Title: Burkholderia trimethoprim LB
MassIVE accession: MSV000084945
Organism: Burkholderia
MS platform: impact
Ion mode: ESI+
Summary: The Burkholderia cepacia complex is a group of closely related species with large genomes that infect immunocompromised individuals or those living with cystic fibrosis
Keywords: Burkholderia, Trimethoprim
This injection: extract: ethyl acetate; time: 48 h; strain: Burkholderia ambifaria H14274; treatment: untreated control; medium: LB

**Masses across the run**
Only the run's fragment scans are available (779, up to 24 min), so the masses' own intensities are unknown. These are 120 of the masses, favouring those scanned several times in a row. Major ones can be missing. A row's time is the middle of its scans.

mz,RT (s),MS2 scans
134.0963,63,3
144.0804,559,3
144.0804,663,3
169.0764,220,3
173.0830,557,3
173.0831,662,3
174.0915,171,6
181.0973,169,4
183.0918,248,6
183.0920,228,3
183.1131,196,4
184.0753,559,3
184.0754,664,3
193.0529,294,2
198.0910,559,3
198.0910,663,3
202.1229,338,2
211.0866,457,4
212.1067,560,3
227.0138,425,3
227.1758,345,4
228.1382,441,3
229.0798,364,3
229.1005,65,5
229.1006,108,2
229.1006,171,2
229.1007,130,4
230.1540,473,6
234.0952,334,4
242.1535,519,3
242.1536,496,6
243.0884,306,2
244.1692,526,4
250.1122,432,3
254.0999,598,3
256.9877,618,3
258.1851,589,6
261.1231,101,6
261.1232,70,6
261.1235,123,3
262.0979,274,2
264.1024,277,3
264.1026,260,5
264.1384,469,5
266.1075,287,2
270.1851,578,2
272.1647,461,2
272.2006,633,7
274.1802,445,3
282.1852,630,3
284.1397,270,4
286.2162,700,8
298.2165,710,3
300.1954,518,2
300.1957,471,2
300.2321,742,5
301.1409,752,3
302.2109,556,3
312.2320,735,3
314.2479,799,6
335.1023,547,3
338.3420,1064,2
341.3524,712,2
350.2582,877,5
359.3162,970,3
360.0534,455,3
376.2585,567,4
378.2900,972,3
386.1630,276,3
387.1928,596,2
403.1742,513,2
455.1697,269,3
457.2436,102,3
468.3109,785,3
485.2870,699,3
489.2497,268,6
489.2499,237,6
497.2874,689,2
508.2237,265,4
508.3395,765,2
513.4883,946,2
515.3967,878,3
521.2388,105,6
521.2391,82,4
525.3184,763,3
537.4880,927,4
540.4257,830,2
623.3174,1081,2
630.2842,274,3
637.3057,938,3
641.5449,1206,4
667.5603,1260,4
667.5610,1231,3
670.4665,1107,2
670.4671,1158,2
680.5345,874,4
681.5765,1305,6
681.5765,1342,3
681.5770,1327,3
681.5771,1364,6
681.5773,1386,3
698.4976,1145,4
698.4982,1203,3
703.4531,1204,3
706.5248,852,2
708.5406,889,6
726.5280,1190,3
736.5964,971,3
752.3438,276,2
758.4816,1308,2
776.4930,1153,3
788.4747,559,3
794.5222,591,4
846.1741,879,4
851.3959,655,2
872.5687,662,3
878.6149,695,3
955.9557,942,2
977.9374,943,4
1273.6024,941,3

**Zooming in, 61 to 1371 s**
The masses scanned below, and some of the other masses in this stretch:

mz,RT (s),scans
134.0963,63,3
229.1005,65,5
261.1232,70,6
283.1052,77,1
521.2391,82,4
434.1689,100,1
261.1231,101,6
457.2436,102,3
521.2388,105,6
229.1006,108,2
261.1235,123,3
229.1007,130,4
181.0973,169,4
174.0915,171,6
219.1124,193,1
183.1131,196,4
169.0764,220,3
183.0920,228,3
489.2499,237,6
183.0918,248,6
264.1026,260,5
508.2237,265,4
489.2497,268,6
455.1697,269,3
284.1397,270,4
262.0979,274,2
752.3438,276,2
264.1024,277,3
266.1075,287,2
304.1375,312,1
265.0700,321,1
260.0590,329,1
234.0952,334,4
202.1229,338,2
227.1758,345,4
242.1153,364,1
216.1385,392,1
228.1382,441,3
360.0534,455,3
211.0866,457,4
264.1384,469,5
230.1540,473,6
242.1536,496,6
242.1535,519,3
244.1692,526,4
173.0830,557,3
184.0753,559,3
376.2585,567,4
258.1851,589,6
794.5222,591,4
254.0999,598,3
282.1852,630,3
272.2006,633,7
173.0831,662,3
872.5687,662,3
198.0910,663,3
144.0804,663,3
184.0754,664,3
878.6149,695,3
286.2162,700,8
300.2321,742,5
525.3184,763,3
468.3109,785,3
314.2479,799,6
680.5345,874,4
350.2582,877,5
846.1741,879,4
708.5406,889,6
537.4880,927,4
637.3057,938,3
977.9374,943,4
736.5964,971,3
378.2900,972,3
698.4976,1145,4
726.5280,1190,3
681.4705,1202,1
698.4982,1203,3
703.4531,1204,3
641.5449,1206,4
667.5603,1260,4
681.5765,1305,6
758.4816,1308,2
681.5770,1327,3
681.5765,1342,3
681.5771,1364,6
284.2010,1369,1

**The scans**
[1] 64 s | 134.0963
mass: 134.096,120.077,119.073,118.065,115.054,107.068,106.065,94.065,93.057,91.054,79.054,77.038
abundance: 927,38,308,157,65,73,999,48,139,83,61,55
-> Ion C9H12N+, likely [M+H]+ of C9H11N; structure open. (p = 0.92).
Fragment ions: 134.096: C9H12N+ (precursor) | 119.073: C8H9N+• | 118.065: C8H8N+ (CH4 lost) | 106.065: C7H8N+ (C2H4 lost) | 94.065: C6H8N+ (C3H4 lost) | 93.057: C6H7N+• | 91.054: C7H7+ (C2H5N lost) | 79.054: C6H7+ (C3H5N lost) | 77.038: C6H5+ (C3H7N lost)
Structure candidates for C9H11N [M+H]+, most likely first: 2-Methylindoline, CC1Cc2ccccc2N1 (0.10) | 1,2,3,4-Tetrahydroquinoline, c1ccc2c(c1)CCCN2 (0.09) | 3-methyl-2,3-dihydro-1H-indole, CC1CNc2ccccc21 (0.04) | not listed (0.77)

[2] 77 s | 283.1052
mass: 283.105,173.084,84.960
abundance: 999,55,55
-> The ion is C14H16N2NaO3+. This ion alone may not settle the call.

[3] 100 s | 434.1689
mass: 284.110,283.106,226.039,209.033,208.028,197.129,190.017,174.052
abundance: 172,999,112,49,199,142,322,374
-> Ion C22H25N3NaO5+, likely [M+Na]+ of C22H25N3O5; structure open. This ion alone may not settle the call. (p = 0.77).
Fragment ions: 283.106: C14H16N2NaO3+ | 174.052: C8H9NNaO2+

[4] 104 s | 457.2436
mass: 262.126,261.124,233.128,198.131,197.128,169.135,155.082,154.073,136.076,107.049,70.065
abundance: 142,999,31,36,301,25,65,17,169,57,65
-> [M+H]+ of C24H32N4O5; a weak lead is Mabetailiamide, CC(C)C1NC(=O)C2CCCN2C(=O)C(Cc2ccc(O)cc2)NC(=O)C2CCCN2C1=O or something close to it. (p = 0.60).
Fragment ions: 261.124: C14H17N2O3+ | 197.128: C10H17N2O2+ | 155.082: C7H11N2O2+ | 136.076: C8H10NO+ | 107.049: C7H7O+ | 70.065: C4H8N+

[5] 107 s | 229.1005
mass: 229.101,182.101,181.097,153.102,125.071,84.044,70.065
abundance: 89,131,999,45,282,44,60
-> [M+H]+ of C10H16N2O2S; a weak lead is cyclo(methionylpropyl), CSCCC1NC(=O)C2CCCN2C1=O or something close to it. (p = 0.60).
Fragment ions: 229.101: C10H17N2O2S+ (precursor) | 181.097: C9H13N2O2+ (CH4S lost) | 153.102: C8H13N2O+ (C2H4OS lost) | 125.071: C6H9N2O+ | 84.044: C4H6NO+ | 70.065: C4H8N+

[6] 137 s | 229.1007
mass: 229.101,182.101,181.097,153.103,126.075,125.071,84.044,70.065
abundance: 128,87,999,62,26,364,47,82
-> [M+H]+ of C10H16N2O2S; a weak lead is cyclo(methionylpropyl), CSCCC1NC(=O)C2CCCN2C1=O or something close to it. (p = 0.60).
Fragment ions: 229.101: C10H17N2O2S+ (precursor) | 181.097: C9H13N2O2+ (CH4S lost) | 153.103: C8H13N2O+ (C2H4OS lost) | 125.071: C6H9N2O+ | 84.044: C4H6NO+ | 70.065: C4H8N+

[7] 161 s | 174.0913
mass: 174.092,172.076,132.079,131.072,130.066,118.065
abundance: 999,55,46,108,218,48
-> Ion C11H12NO+, likely [M+H]+ of C11H11NO; structure open. (p = 0.84).
Fragment ions: 174.092: C11H12NO+ (precursor) | 130.066: C9H8N+ (C2H4O lost) | 118.065: C8H8N+ (C3H4O lost)
Structure candidates for C11H11NO [M+H]+, most likely first: Pyroquilon, O=C1CCc2cccc3c2N1CC3 (0.10) | not listed (0.90)

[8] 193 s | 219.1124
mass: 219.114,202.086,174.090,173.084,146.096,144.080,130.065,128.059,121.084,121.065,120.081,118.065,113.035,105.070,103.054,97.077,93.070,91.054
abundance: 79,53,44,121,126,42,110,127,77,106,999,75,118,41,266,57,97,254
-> Ion C12H15N2O2+, likely [M+H]+ of C12H14N2O2; structure open. (p = 0.96). Class: Carboxylic acids and derivatives.
Fragment ions: 219.114: C12H15N2O2+ (precursor) | 202.086: C12H12NO2+ (NH3 lost) | 173.084: C11H11NO+• | 146.096: C10H12N+ (C2H3NO2 lost) | 144.080: C10H10N+ (C2H5NO2 lost) | 130.065: C9H8N+ (C3H7NO2 lost) | 121.065: C8H9O+ (C4H6N2O lost) | 120.081: C8H10N+ (C4H5NO2 lost) | 118.065: C8H8N+ | 113.035: C4H5N2O2+ | 105.070: C8H9+ | 103.054: C8H7+ | 97.077: C5H9N2+ | 93.070: C7H9+ | 91.054: C7H7+
Structure candidates for C12H14N2O2 [M+H]+, most likely first: Cyclo(L-Phe-Ala), CC1NC(=O)C(Cc2ccccc2)NC1=O (0.45) | not listed (0.55)

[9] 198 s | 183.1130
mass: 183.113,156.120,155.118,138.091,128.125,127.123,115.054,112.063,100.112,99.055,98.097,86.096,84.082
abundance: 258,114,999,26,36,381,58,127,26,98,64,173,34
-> Ion C9H15N2O2+, likely [M+H]+ of C9H14N2O2; structure open. (p = 0.78).
Fragment ions: 183.113: C9H15N2O2+ (precursor) | 155.118: C8H15N2O+ (CO lost) | 127.123: C7H15N2+ (C2O2 lost) | 99.055: C4H7N2O+ (C5H8O lost) | 98.097: C6H12N+ (C3H3NO2 lost) | 86.096: C5H12N+ (C4H3NO2 lost)
Structure candidates for C9H14N2O2 [M+H]+, most likely first: Cyclo(dehydroala-Leu), C=C1NC(=O)C(CC(C)C)NC1=O (0.25) | Brevibactin B, CC=C1NC(=O)C(C(C)C)NC1=O (0.04) | not listed (0.71)

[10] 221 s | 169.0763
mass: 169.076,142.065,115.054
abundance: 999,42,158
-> Tentatively Norharman, c1ccc2c(c1)[nH]c1cnccc12 (C11H8N2, [M+H]+). (p = 0.54). Class: Indoles and derivatives.
Fragment ions: 169.076: C11H9N2+ (precursor) | 142.065: C10H8N+ (HCN lost) | 115.054: C9H7+ (C2H2N2 lost)
Structure candidates for C11H8N2 [M+H]+, most likely first: Norharman, c1ccc2c(c1)[nH]c1cnccc12 (0.54) | 5-Carboline, c1ccc2c(c1)[nH]c1ccncc12 (0.04) | not listed (0.42)

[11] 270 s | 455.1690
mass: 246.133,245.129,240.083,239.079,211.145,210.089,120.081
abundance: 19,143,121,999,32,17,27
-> Best ion formula, uncertain: C24H24N4NaO4+. (p = 0.58).
Fragment ions: 245.129: C14H17N2O2+ | 239.079: C12H12N2NaO2+

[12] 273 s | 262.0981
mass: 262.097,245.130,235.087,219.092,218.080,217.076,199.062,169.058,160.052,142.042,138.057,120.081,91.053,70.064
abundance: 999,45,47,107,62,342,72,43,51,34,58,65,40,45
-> Ion C16H12N3O+, likely [M+H]+ of C16H11N3O; structure open. (p = 0.90).
Fragment ions: 262.097: C16H12N3O+ (precursor) | 235.087: C15H11N2O+ (HCN lost) | 219.092: C15H11N2+ (HNCO lost) | 217.076: C15H9N2+ (CH3NO lost) | 142.042: C10H6O+• | 91.053: C7H7+
Structure candidates for C16H11N3O [M+H]+, most likely first: 10H-indolo[3,2-b]quinoline-11-carboxamide, NC(=O)c1c2ccccc2nc2c1[nH]c1ccccc12 (0.49) | 5-cyanobenzo[b][1]benzazepine-11-carboxamide, N#CC1=Cc2ccccc2N(C(N)=O)c2ccccc21 (0.03) | not listed (0.48)

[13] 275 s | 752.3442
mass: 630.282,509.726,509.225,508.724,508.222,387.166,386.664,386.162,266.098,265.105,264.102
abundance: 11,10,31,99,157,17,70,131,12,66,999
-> Best ion formula, uncertain: C35H51N7NaO8S+. This ion alone may not settle the call. (p = 0.68)

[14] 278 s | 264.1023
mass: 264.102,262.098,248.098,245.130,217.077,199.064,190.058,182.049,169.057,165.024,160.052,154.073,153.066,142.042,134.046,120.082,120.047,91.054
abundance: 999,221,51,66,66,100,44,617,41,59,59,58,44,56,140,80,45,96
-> Fragments with one fitting formula: 91.054 C7H7+. Commonly read as 91.054 (benzyl or tropylium), though other structures fit.

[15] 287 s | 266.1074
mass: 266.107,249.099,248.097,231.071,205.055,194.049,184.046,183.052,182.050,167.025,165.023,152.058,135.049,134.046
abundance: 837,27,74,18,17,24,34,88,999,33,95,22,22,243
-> [M+H]+ of C11H15N5OS, probably CSc1nc(NCC=C(C)CO)c2[nH]cnc2n1. (p = 0.73). Class: Imidazopyrimidines.
Fragment ions: 266.107: C11H16N5OS+ (precursor) | 248.097: C11H14N5S+ (H2O lost) | 182.050: C6H8N5S+ (piece *Nc1nc(SC)nc2nc[nH]c12) | 165.023: C6H5N4S+ (piece *c1nc(SC)nc2nc[nH]c12) | 134.046: C5H4N5+
Structure candidates for C11H15N5OS [M+H]+, most likely first: CSc1nc(NCC=C(C)CO)c2[nH]cnc2n1 (0.73) | not listed (0.27)

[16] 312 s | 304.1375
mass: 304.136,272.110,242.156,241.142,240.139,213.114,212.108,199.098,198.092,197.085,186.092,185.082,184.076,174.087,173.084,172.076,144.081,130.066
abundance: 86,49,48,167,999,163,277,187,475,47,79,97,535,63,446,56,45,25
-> Ranked ion formulas (unconfirmed): C17H22NO2S+, score 0.24.

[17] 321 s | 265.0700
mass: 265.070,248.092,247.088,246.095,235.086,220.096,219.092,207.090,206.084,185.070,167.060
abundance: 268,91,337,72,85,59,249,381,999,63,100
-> The ion is C12H10N4NaO2+. This ion alone may not settle the call. Some main peaks are unassigned, so the spectrum may be mixed.

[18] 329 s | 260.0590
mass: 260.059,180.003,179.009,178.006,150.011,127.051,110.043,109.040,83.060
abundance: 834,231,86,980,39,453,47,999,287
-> Ion C13H11ClN3O+, likely [M+H]+ of C13H10ClN3O; structure open. (p = 0.98).
Fragment ions: 260.059: C13H11ClN3O+ (precursor) | 178.006: C9H5ClNO+ (C4H6N2 lost) | 109.040: C5H5N2O+ | 83.060: C4H7N2+

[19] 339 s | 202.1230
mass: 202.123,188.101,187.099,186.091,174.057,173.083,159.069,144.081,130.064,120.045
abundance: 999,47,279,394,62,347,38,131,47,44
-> Ion C13H16NO+, likely [M+H]+ of C13H15NO; structure open. (p = 0.98). Class: Quinolines and derivatives.
Fragment ions: 202.123: C13H16NO+ (precursor) | 187.099: C12H13NO+• | 186.091: C12H12NO+ (CH4 lost) | 173.083: C11H11NO+• | 144.081: C10H10N+ (C3H6O lost) | 130.064: C9H8N+ (C4H8O lost) | 120.045: C7H6NO+ (C6H10 lost)
Structure candidates for C13H15NO [M+H]+, most likely first: 3-methyl-2-propyl-1H-quinolin-4-one, CCCc1[nH]c2ccccc2c(=O)c1C (in silico) (0.10) | 2,3-diethyl-1H-quinolin-4-one, CCc1[nH]c2ccccc2c(=O)c1CC (0.07) | 2-butan-2-yl-1H-quinolin-4-one, CCC(C)c1cc(=O)c2ccccc2[nH]1 (0.05) | 4-methoxy-2-propylquinoline, CCCc1cc(OC)c2ccccc2n1 (0.05) | not listed (0.73)

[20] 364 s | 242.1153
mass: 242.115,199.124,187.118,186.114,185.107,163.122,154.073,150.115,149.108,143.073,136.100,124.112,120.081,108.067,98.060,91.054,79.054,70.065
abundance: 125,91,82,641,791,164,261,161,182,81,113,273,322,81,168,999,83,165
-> Best ion formula, uncertain: C13H17NNaO2+.

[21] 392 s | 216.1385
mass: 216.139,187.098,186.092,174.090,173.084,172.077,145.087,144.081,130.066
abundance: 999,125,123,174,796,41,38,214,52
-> [M+H]+ of C14H17NO; a weak lead is 2-butyl-3-methyl-1H-quinolin-4-one, CCCCc1[nH]c2ccccc2c(=O)c1C or something close to it. (p = 0.52). Class: Quinolines and derivatives.
Fragment ions: 216.139: C14H18NO+ (precursor) | 187.098: C12H13NO+• | 186.092: C12H12NO+ (C2H6 lost) | 173.084: C11H11NO+• | 172.077: C11H10NO+ (C3H8 lost) | 144.081: C10H10N+ (C4H8O lost) | 130.066: C9H8N+ (C5H10O lost)
Structure candidates for C14H17NO [M+H]+, most likely first: 2-butyl-3-methyl-1H-quinolin-4-one, CCCCc1[nH]c2ccccc2c(=O)c1C (0.44) | not listed (0.56)

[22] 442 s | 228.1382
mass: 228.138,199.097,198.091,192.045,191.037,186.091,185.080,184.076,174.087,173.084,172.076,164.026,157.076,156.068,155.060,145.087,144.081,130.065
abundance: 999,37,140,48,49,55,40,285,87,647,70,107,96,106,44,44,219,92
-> Ranked ion formulas (unconfirmed): C15H18NO+, score 0.88. The first would be C15H17NO as [M+H]+. Under C15H18NO+: fragment formulas: 198.091 C13H12NO+, 186.091 C12H12NO+, 184.076 C12H10NO+, 172.076 C11H10NO+, 144.081 C10H10N+, 130.065 C9H8N+. Losses from the precursor: C4H8 to 172.076.

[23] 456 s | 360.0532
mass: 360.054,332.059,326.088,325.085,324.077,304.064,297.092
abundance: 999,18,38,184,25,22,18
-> Ion C20H11ClN3O2+, likely [M+H]+ of C20H10ClN3O2; structure open. (p = 0.74).
Fragment ions: 360.054: C20H11ClN3O2+ (precursor) | 332.059: C19H11ClN3O+ (CO lost) | 325.085: C20H11N3O2+• | 304.064: C18H11ClN3+ (C2O2 lost)
Structure candidates for C20H10ClN3O2 [M+H]+, most likely first: O=C1NC(=O)c2c1c1c3ccccc3[nH]c1c1[nH]c3cc(Cl)ccc3c21 (0.04) | O=C1NC(=O)c2c1c1c3ccccc3[nH]c1c1[nH]c3c(Cl)cccc3c21 (0.04) | Tjipanazole M, O=C1NC(=O)c2c1c1c3ccccc3[nH]c1c1[nH]c3ccc(Cl)cc3c21 (0.03) | not listed (0.89)

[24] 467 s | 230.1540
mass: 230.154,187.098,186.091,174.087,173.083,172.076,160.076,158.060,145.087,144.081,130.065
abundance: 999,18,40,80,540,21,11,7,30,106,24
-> Tentatively 3-Methyl-2-pentyl-1H-quinolin-4-one, CCCCCc1[nH]c2ccccc2c(=O)c1C (C15H19NO, [M+H]+). (p = 0.62).
Fragment ions: 230.154: C15H20NO+ (precursor) | 186.091: C12H12NO+ (C3H8 lost) | 173.083: C11H11NO+• | 144.081: C10H10N+ (C5H10O lost) | 130.065: C9H8N+
Structure candidates for C15H19NO [M+H]+, most likely first: 3-Methyl-2-pentyl-1H-quinolin-4-one, CCCCCc1[nH]c2ccccc2c(=O)c1C (0.62) | 1-Methyl-2-pentyl-4(1H)-quinolinone, CCCCCc1cc(=O)c2ccccc2n1C (0.04) | 2-methyl-3-pentyl-1H-quinolin-4-one, CCCCCc1c(C)[nH]c2ccccc2c1=O (0.04) | not listed (0.30)

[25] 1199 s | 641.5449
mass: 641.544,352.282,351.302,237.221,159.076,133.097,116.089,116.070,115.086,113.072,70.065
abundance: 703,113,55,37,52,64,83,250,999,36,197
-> Ion C37H73N2O6+, likely [M+H]+ of C37H72N2O6; structure open. (p = 0.84). Class: Carboxylic acids and derivatives.
Fragment ions: 641.544: C37H73N2O6+ (precursor) | 351.302: C21H39N2O2+ | 159.076: C6H11N2O3+ | 133.097: C5H13N2O2+ | 116.070: C5H10NO2+ | 115.086: C5H11N2O+ | 70.065: C4H8N+

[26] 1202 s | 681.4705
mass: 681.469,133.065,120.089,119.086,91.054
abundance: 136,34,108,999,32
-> Best ion formula, uncertain: C42H65O7+. This ion alone may not settle the call. (p = 0.67).
Fragment ions: 681.469: C42H65O7+ (precursor) | 119.086: C9H11+

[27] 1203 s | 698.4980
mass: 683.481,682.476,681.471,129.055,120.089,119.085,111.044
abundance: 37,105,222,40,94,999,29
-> Ion C42H68NO7+, likely [M+NH4]+ of C42H64O7; structure open. (p = 0.72).
Fragment ions: 681.471: C42H65O7+ (NH3 lost) | 129.055: C6H9O3+ | 119.085: C9H11+
Structure candidates for C42H64O7 [M+NH4]+, most likely first: CCCCCCCCCCCCCCCCCC(=O)OCC(O)C1OC(c2ccc(C)c(C)c2)OC2COC(c3ccc(C)c(C)c3)OC21 (0.33) | not listed (0.67)

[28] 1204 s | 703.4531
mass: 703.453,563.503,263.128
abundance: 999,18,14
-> Elutes with scan 27, and the two masses fit one molecule, C42H64O7, as [M+NH4]+ there and [M+Na]+ here. The ion is then C42H64NaO7+.

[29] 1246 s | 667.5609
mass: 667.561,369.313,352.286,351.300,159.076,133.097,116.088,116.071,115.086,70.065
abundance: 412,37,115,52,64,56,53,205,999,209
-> Ion C39H75N2O6+, likely [M+H]+ of C39H74N2O6; structure open. (p = 0.88). Class: Carboxylic acids and derivatives.
Fragment ions: 667.561: C39H75N2O6+ (precursor) | 352.286: C21H38NO3+ | 351.300: C21H39N2O2+ | 159.076: C6H11N2O3+ | 133.097: C5H13N2O2+ | 116.071: C5H10NO2+ | 115.086: C5H11N2O+ | 70.065: C4H8N+
Structure candidates for C39H74N2O6 [M+H]+, most likely first: CCCCCCC=CCCCCCCCC(O)CC(=O)OC(CCCCCCCCCCCCC)CC(=O)NC(CCCN)C(=O)O (in silico) (0.11) | not listed (0.89)

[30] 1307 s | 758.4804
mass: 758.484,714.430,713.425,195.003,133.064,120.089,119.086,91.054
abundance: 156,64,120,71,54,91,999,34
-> Losses from the precursor: C2H7N to 713.425. Fragments with one fitting formula: 119.086 C9H11+.

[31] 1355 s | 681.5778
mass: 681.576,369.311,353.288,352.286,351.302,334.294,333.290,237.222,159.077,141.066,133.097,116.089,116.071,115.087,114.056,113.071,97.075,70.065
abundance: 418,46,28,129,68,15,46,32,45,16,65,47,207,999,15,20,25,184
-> [M+H]+ of C40H76N2O6; a weak lead is CCCCCCCCCCCCCC(CC(=O)NC(CCCN)C(=O)O)OC(=O)CC(O)CCCCCCCC1CC1CCCCCC or something close to it. (p = 0.53). Class: Carboxylic acids and derivatives.
Fragment ions: 681.576: C40H77N2O6+ (precursor) | 369.311: C21H41N2O3+ | 352.286: C21H38NO3+ | 351.302: C21H39N2O2+ | 333.290: C21H37N2O+ | 159.077: C6H11N2O3+ | 133.097: C5H13N2O2+ | 116.071: C5H10NO2+ | 115.087: C5H11N2O+ | 70.065: C4H8N+

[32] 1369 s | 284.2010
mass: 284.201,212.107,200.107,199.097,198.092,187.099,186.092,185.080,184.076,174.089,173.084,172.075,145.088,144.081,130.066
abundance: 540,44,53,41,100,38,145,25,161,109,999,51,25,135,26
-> Tentatively 3-methyl-2-[(E)-non-2-enyl]-1H-quinolin-4-one, CCCCCCC=CCc1[nH]c2ccccc2c(=O)c1C (C19H25NO, [M+H]+). (p = 0.62). Class: Quinolines and derivatives.
Fragment ions: 284.201: C19H26NO+ (precursor) | 212.107: C14H14NO+ (C5H12 lost) | 200.107: C13H14NO+ (C6H12 lost) | 198.092: C13H12NO+ (C6H14 lost) | 186.092: C12H12NO+ (C7H14 lost) | 184.076: C12H10NO+ | 173.084: C11H11NO+• | 172.075: C11H10NO+ | 144.081: C10H10N+
Structure candidates for C19H25NO [M+H]+, most likely first: 3-methyl-2-[(E)-non-2-enyl]-1H-quinolin-4-one, CCCCCCC=CCc1[nH]c2ccccc2c(=O)c1C (0.62) | 2-methyl-3-[(Z)-non-2-enyl]-1H-quinolin-4-one, CCCCCCC=CCc1c(C)[nH]c2ccccc2c1=O (0.06) | not listed (0.32)

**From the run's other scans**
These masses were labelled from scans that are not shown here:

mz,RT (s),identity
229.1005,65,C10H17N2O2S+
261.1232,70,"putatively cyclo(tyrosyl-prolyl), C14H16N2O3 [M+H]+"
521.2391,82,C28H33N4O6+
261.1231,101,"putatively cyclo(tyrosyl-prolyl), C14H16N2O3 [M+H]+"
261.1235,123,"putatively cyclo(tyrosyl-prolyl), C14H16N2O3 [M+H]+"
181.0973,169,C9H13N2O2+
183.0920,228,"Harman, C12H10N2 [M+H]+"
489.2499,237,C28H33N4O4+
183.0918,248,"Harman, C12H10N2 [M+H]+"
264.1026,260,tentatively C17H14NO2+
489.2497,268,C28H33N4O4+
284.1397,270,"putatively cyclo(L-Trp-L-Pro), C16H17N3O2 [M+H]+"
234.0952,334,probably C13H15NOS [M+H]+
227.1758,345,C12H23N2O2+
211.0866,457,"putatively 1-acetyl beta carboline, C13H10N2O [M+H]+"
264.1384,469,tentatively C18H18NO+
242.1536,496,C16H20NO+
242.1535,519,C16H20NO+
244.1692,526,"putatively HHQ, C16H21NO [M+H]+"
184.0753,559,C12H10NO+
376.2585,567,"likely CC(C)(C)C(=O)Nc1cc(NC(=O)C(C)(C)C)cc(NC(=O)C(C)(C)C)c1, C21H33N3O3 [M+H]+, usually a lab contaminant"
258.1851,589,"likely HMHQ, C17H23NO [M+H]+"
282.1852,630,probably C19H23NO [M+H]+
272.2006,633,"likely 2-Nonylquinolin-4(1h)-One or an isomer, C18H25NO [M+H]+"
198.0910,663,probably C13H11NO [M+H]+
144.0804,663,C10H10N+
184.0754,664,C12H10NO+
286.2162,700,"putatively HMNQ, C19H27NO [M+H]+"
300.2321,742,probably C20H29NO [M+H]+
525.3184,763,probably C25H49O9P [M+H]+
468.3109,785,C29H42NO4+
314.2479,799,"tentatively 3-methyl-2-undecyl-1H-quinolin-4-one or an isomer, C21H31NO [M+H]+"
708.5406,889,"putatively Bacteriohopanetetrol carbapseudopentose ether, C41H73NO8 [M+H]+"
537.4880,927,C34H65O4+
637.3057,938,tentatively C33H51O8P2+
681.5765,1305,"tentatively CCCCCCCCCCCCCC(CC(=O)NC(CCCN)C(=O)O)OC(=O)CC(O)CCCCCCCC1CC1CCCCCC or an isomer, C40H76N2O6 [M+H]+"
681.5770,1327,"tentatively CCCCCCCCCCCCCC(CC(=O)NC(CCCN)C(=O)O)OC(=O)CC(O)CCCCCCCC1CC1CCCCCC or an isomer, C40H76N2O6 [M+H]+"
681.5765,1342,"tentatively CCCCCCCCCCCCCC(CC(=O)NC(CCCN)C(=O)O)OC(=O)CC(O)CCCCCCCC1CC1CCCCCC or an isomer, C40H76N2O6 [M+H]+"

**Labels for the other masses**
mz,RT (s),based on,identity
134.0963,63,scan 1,probably C9H11N [M+H]+
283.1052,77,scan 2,probably C14H16N2NaO3+
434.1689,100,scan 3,probably C22H25N3O5 [M+Na]+
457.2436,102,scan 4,"tentatively Mabetailiamide or an isomer, C24H32N4O5 [M+H]+"
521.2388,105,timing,probably [2M+H]+ of the molecule that gives 261.1231 (putatively cyclo(tyrosyl-prolyl))
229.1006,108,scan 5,"tentatively cyclo(methionylpropyl) or an isomer, C10H16N2O2S [M+H]+"
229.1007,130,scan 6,"tentatively cyclo(methionylpropyl) or an isomer, C10H16N2O2S [M+H]+"
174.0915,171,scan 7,probably C11H11NO [M+H]+
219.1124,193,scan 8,probably C12H14N2O2 [M+H]+
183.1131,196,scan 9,probably C9H14N2O2 [M+H]+
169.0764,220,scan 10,"tentatively Norharman, C11H8N2 [M+H]+"
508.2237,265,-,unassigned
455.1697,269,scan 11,tentatively C24H24N4NaO4+
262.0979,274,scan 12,probably C16H11N3O [M+H]+
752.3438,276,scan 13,tentatively C35H51N7NaO8S+
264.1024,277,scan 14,unassigned
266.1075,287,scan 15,"likely CSc1nc(NCC=C(C)CO)c2[nH]cnc2n1, C11H15N5OS [M+H]+"
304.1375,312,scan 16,unassigned
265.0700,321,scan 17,probably C12H10N4NaO2+ (the spectrum may be mixed)
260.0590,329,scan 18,probably C13H10ClN3O [M+H]+
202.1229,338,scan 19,probably C13H15NO [M+H]+
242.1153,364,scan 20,tentatively C13H17NNaO2+
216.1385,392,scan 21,"tentatively 2-butyl-3-methyl-1H-quinolin-4-one or an isomer, C14H17NO [M+H]+"
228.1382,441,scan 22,unassigned
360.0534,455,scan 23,probably C20H10ClN3O2 [M+H]+
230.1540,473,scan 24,"tentatively 3-Methyl-2-pentyl-1H-quinolin-4-one, C15H19NO [M+H]+"
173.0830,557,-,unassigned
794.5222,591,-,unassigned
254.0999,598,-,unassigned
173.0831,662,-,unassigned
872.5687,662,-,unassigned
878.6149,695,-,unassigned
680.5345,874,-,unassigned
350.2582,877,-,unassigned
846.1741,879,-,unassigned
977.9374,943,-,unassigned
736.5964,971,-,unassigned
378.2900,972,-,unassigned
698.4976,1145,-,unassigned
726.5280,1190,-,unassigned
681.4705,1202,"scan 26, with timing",probably [M+H]+ of the molecule that gives 698.4982 (C42H64O7)
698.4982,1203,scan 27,probably C42H64O7 [M+NH4]+
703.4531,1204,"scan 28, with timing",probably [M+Na]+ of the molecule that gives 698.4982 (C42H64O7)
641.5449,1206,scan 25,probably C37H72N2O6 [M+H]+
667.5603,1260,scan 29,probably C39H74N2O6 [M+H]+
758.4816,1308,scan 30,unassigned
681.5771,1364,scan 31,"tentatively CCCCCCCCCCCCCC(CC(=O)NC(CCCN)C(=O)O)OC(=O)CC(O)CCCCCCCC1CC1CCCCCC or an isomer, C40H76N2O6 [M+H]+"
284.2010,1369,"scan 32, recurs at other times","tentatively 3-methyl-2-[(E)-non-2-enyl]-1H-quinolin-4-one, C19H25NO [M+H]+ (perhaps background, or a peak's tail)"

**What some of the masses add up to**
- At 101 s, 2 masses probably come from one molecule, putatively cyclo(tyrosyl-prolyl) (C14H16N2O3): 261.1231 [M+H]+ and 521.2388 [2M+H]+.
- At 1203 s, 3 masses probably come from one molecule, C42H64O7: 698.4982 [M+NH4]+, 681.4705 [M+H]+ and 703.4531 [M+Na]+.